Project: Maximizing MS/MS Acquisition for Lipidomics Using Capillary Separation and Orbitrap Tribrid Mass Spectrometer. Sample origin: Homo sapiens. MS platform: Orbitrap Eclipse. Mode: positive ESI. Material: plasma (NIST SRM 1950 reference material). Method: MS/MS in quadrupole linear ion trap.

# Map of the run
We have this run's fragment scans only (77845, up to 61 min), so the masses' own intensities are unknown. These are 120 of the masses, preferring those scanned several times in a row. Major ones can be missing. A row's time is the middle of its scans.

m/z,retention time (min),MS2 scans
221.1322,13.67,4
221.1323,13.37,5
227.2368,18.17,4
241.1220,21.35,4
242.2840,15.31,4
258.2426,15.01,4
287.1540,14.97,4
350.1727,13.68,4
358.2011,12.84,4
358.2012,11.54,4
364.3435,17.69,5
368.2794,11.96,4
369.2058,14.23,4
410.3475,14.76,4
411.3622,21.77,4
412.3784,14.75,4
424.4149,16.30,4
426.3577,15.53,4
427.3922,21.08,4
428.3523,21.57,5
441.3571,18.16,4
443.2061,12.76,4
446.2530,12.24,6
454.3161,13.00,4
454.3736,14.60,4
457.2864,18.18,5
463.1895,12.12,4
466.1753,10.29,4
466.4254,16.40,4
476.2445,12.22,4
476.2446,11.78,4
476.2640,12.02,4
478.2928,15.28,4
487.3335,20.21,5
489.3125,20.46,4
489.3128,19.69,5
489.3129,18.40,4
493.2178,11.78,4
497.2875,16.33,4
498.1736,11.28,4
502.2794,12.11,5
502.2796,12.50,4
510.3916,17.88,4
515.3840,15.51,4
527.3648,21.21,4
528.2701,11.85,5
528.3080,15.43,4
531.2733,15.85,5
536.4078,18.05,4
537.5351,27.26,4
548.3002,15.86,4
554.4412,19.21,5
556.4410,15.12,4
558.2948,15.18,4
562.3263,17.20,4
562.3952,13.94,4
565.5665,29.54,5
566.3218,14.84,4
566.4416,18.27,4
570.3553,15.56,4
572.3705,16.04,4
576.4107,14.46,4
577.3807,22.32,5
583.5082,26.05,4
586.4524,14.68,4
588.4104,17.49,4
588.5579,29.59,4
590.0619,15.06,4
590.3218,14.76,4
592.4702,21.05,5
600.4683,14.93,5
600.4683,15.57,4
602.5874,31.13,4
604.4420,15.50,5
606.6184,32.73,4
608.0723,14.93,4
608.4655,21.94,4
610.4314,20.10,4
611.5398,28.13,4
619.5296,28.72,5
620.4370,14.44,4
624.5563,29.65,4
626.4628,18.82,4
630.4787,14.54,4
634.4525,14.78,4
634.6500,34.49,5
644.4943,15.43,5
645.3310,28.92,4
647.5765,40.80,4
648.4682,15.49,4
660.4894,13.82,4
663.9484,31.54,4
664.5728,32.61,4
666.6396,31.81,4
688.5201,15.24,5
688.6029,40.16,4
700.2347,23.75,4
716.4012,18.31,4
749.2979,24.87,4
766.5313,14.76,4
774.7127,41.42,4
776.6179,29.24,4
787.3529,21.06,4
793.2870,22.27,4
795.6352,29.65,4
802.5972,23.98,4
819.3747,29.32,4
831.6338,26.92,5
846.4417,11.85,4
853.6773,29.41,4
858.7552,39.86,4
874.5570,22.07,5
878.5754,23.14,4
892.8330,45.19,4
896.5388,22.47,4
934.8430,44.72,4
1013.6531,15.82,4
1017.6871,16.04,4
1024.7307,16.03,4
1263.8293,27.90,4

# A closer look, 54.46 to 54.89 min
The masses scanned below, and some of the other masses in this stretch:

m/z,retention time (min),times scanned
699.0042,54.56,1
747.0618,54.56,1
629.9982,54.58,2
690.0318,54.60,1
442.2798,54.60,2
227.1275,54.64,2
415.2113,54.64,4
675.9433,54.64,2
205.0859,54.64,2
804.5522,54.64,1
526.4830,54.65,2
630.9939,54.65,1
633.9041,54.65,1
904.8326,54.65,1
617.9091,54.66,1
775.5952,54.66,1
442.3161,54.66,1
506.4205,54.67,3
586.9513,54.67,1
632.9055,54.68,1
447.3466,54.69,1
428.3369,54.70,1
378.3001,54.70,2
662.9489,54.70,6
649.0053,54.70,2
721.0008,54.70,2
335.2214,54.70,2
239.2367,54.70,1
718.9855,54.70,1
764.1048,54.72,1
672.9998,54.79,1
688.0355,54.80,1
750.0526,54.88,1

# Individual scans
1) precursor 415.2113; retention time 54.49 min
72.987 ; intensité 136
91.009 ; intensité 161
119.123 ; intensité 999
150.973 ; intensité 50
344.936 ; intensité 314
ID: Tentative composition C24H31O6+. This scan alone may not settle the call. Some main peaks are unassigned, so the spectrum may be mixed.

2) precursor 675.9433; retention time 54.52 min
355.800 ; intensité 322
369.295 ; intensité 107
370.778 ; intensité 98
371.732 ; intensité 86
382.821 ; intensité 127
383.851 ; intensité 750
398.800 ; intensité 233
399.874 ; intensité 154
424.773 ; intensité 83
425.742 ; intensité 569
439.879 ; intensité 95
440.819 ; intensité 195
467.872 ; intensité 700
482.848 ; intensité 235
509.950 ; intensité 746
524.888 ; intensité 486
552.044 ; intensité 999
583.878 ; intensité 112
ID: Likely inorganic or metal-containing ion.

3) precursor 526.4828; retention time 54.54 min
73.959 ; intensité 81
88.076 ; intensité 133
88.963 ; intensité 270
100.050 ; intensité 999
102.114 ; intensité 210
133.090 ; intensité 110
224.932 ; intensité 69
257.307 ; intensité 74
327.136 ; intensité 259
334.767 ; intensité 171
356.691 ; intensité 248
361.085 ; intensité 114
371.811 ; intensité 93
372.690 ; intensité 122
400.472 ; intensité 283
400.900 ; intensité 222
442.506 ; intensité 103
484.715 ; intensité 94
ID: Not annotated.

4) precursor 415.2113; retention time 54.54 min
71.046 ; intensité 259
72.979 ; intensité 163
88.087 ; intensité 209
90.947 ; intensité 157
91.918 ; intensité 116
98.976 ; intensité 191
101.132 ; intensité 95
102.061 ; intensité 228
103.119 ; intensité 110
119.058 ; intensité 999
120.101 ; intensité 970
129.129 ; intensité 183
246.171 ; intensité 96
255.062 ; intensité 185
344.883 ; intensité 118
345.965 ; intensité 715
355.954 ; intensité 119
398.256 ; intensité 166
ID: Tentative composition C24H31O6+. This scan alone may not settle the call. Some main peaks are unassigned, so the spectrum may be mixed.

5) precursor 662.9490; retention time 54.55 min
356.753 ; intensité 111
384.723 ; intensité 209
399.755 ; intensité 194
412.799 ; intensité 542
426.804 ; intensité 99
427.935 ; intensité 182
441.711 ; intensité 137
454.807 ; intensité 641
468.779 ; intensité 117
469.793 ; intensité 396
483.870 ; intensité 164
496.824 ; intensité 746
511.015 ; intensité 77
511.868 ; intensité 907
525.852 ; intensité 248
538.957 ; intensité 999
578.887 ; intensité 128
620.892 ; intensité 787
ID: Likely inorganic or metal-containing ion.

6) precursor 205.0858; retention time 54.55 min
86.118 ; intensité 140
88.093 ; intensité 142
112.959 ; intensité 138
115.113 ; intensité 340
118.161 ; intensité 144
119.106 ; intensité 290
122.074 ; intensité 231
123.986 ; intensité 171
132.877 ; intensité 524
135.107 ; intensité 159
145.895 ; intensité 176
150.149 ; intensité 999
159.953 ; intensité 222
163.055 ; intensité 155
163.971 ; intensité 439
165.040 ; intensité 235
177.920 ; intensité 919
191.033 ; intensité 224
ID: Tentative composition C12H13O3+. Some main peaks are unassigned, so the spectrum may be mixed.

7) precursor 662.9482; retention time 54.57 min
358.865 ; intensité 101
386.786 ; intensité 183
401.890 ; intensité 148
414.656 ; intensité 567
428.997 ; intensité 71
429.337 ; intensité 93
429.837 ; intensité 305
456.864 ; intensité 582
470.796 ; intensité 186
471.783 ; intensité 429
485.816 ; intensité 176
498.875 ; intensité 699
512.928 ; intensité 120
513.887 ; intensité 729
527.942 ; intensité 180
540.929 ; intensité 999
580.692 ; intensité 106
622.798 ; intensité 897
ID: Likely inorganic or metal-containing ion.

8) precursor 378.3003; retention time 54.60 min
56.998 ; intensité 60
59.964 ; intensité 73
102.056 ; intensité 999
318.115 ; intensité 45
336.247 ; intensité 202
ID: Tentative composition C23H40NO3+.

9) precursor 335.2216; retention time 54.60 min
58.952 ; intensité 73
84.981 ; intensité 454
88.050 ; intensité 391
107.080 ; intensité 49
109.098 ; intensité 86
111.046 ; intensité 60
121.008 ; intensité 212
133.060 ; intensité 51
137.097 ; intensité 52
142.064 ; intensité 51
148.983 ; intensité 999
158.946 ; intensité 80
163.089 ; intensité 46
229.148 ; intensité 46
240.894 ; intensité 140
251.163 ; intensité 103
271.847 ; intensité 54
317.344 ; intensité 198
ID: Tentative composition C20H31O4+. This scan alone may not settle the call. Some main peaks are unassigned, so the spectrum may be mixed.

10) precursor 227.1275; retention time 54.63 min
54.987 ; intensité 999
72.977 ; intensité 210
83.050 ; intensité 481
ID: Ion formula C12H19O4+; adduct and structure open. This scan alone may not settle the call. Some main peaks are unassigned, so the spectrum may be mixed.

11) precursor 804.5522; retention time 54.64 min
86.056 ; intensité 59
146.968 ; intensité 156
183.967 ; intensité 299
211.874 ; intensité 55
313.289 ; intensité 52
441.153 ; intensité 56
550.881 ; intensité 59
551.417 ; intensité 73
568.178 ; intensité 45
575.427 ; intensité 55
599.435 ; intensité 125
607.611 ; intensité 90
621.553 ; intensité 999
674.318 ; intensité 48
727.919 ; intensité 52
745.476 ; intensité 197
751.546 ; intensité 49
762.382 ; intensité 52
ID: Tentative composition C44H80NNaO8P+.

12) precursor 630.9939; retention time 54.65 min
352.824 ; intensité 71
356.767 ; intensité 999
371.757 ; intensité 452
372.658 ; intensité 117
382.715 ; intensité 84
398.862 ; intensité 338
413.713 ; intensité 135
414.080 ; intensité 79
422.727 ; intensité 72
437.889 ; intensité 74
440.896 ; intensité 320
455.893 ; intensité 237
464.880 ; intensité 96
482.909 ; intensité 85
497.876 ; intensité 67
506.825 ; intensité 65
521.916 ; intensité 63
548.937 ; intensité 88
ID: Likely inorganic or metal-containing ion.

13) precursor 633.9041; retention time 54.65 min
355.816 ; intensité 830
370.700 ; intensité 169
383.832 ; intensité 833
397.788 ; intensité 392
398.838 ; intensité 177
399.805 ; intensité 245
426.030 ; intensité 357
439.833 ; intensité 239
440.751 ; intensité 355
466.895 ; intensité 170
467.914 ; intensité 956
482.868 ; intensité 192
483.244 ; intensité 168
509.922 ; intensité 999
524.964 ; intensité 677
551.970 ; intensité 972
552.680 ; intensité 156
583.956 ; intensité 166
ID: Likely inorganic or metal-containing ion.

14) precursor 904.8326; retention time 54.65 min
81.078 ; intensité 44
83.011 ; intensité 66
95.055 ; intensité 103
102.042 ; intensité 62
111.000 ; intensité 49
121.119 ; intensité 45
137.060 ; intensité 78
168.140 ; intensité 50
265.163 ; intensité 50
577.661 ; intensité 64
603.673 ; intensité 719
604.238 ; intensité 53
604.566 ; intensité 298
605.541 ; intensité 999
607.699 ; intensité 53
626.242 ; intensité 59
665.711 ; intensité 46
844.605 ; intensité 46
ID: Ion formula C57H110NO6+; adduct and structure open.

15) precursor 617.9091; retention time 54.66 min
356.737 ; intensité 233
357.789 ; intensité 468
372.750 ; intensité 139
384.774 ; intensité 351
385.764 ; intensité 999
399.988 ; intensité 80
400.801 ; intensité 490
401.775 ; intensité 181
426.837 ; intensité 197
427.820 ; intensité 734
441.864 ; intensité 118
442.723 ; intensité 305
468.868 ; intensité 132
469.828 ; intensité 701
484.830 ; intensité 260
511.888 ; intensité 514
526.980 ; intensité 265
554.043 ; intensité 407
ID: Likely inorganic or metal-containing ion.

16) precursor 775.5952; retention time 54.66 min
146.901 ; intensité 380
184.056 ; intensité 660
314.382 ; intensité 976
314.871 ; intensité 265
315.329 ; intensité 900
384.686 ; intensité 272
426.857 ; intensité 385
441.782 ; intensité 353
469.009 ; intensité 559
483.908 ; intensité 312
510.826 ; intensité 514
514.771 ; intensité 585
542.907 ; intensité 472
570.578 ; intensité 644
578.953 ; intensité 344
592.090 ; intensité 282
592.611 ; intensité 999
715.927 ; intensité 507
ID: Tentative composition C42H84N2O8P+. Some main peaks are unassigned, so the spectrum may be mixed.

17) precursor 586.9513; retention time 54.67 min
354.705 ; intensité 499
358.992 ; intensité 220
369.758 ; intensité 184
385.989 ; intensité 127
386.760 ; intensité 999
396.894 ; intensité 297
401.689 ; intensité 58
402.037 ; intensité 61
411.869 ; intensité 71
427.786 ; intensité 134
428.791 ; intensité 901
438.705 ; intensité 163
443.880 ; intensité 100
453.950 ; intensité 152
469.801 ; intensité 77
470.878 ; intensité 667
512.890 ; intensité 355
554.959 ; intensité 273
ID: Likely inorganic or metal-containing ion.

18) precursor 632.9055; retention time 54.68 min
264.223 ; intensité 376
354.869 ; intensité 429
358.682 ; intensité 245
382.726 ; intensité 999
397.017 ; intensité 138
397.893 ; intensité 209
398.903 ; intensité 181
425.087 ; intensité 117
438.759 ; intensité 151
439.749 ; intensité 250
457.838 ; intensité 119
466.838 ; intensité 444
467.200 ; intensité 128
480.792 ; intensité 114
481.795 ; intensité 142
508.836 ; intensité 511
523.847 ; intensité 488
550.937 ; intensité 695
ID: Likely inorganic or metal-containing ion.

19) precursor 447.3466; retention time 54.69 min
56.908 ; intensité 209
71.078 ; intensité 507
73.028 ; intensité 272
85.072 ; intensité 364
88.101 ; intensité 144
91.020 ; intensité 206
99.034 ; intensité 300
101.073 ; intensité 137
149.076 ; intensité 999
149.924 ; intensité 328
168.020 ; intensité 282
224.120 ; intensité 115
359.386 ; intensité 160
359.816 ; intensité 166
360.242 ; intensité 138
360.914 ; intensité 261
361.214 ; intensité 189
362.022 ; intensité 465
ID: Tentative composition C28H47O4+. Some main peaks are unassigned, so the spectrum may be mixed.

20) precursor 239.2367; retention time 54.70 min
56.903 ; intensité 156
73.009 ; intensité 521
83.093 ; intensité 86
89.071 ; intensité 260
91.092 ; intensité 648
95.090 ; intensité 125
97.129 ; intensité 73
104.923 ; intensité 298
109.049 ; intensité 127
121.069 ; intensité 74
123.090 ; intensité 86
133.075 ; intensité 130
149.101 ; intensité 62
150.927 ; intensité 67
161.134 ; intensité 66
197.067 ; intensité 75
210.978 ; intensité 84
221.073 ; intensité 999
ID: No annotation.

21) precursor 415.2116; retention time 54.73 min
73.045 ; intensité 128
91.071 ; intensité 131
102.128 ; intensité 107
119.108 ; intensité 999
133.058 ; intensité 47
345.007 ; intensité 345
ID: Tentative composition C24H31O6+. This scan alone may not settle the call.

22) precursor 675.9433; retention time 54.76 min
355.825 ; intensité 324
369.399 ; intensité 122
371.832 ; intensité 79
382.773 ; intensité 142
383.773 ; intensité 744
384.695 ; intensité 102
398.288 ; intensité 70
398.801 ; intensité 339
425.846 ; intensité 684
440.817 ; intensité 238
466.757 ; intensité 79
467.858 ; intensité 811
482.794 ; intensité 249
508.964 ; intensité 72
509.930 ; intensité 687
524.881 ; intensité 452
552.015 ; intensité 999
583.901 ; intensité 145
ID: Likely inorganic or metal-containing ion.

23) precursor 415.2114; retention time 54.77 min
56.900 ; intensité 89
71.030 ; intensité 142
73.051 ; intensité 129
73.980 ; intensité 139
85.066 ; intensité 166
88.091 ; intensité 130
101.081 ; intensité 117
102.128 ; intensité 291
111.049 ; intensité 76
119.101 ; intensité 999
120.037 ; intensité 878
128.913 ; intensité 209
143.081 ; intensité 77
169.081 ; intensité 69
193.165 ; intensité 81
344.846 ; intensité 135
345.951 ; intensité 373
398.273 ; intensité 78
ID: Tentative composition C24H31O6+. This scan alone may not settle the call. Some main peaks are unassigned, so the spectrum may be mixed.

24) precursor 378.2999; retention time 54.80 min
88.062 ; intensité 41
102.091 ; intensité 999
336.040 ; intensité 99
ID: Tentative composition C23H40NO3+.
Peaks:
- m/z 102.091 C5H12NO+

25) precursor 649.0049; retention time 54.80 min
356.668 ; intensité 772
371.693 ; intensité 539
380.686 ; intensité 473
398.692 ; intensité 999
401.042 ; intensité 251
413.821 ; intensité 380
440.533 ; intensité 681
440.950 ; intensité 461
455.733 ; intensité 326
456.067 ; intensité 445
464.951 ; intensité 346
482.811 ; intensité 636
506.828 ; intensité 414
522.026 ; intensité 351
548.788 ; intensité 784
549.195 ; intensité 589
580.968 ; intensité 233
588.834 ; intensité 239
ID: Likely inorganic or metal-containing ion.

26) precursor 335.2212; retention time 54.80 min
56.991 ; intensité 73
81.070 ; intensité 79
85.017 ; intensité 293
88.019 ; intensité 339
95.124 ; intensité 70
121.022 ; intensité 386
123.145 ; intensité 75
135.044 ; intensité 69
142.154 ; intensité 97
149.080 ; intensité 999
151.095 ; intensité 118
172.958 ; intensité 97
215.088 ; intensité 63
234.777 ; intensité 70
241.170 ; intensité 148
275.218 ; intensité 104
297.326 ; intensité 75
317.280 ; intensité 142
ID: Tentative composition C20H31O4+.

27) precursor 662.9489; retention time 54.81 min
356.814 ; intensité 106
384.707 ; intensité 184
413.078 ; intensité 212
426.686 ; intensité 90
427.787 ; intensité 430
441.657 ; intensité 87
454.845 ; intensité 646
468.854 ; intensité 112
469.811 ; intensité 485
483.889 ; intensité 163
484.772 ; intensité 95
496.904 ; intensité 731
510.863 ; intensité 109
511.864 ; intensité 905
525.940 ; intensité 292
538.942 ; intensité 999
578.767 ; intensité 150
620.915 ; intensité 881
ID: Likely inorganic or metal-containing ion.

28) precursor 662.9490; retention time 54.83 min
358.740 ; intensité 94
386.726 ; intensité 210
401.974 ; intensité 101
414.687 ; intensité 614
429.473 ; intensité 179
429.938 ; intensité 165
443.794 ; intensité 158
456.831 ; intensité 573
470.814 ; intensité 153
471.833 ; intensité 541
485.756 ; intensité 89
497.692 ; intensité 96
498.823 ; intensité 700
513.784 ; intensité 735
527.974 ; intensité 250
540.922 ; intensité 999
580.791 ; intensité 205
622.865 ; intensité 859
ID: Likely inorganic or metal-containing ion.

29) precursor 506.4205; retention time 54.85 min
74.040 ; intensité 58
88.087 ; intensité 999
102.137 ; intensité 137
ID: Tentative composition C31H56NO4+. This scan alone may not settle the call.

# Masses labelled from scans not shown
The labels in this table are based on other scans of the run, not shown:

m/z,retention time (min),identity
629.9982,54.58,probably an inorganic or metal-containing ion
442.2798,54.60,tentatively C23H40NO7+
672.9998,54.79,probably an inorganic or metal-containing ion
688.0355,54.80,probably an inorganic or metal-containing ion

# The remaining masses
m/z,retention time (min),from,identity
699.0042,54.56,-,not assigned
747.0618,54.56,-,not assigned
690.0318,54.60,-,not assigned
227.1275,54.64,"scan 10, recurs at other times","probably C12H19O4+ (the spectrum may be mixed) (perhaps background, or a peak's tail)"
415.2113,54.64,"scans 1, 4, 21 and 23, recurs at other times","tentatively C24H31O6+ (the spectrum may be mixed) (perhaps background, or a peak's tail)"
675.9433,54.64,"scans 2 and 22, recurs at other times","probably an inorganic or metal-containing ion (perhaps background, or a peak's tail)"
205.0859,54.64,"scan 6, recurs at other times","tentatively C12H13O3+ (the spectrum may be mixed) (perhaps background, or a peak's tail)"
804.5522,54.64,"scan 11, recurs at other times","tentatively C44H80NNaO8P+ (perhaps background, or a peak's tail)"
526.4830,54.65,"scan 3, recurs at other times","not assigned (perhaps background, or a peak's tail)"
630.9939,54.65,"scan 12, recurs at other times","probably an inorganic or metal-containing ion (perhaps background, or a peak's tail)"
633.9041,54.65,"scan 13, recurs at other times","probably an inorganic or metal-containing ion (perhaps background, or a peak's tail)"
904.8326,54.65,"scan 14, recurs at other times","probably C57H110NO6+ (perhaps background, or a peak's tail)"
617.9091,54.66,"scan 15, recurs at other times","probably an inorganic or metal-containing ion (perhaps background, or a peak's tail)"
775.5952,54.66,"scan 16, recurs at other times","tentatively C42H84N2O8P+ (the spectrum may be mixed) (perhaps background, or a peak's tail)"
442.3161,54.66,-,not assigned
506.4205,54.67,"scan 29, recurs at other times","tentatively C31H56NO4+ (perhaps background, or a peak's tail)"
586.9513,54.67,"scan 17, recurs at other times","probably an inorganic or metal-containing ion (perhaps background, or a peak's tail)"
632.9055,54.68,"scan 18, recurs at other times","probably an inorganic or metal-containing ion (perhaps background, or a peak's tail)"
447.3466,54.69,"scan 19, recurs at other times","tentatively C28H47O4+ (the spectrum may be mixed) (perhaps background, or a peak's tail)"
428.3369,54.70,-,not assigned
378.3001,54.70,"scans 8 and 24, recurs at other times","tentatively C23H40NO3+ (perhaps background, or a peak's tail)"
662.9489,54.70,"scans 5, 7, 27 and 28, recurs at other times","probably an inorganic or metal-containing ion (perhaps background, or a peak's tail)"
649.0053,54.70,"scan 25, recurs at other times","probably an inorganic or metal-containing ion (perhaps background, or a peak's tail)"
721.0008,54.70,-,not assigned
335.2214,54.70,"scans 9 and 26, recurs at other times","tentatively C20H31O4+ (the spectrum may be mixed) (perhaps background, or a peak's tail)"
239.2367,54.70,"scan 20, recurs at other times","not assigned (perhaps background, or a peak's tail)"
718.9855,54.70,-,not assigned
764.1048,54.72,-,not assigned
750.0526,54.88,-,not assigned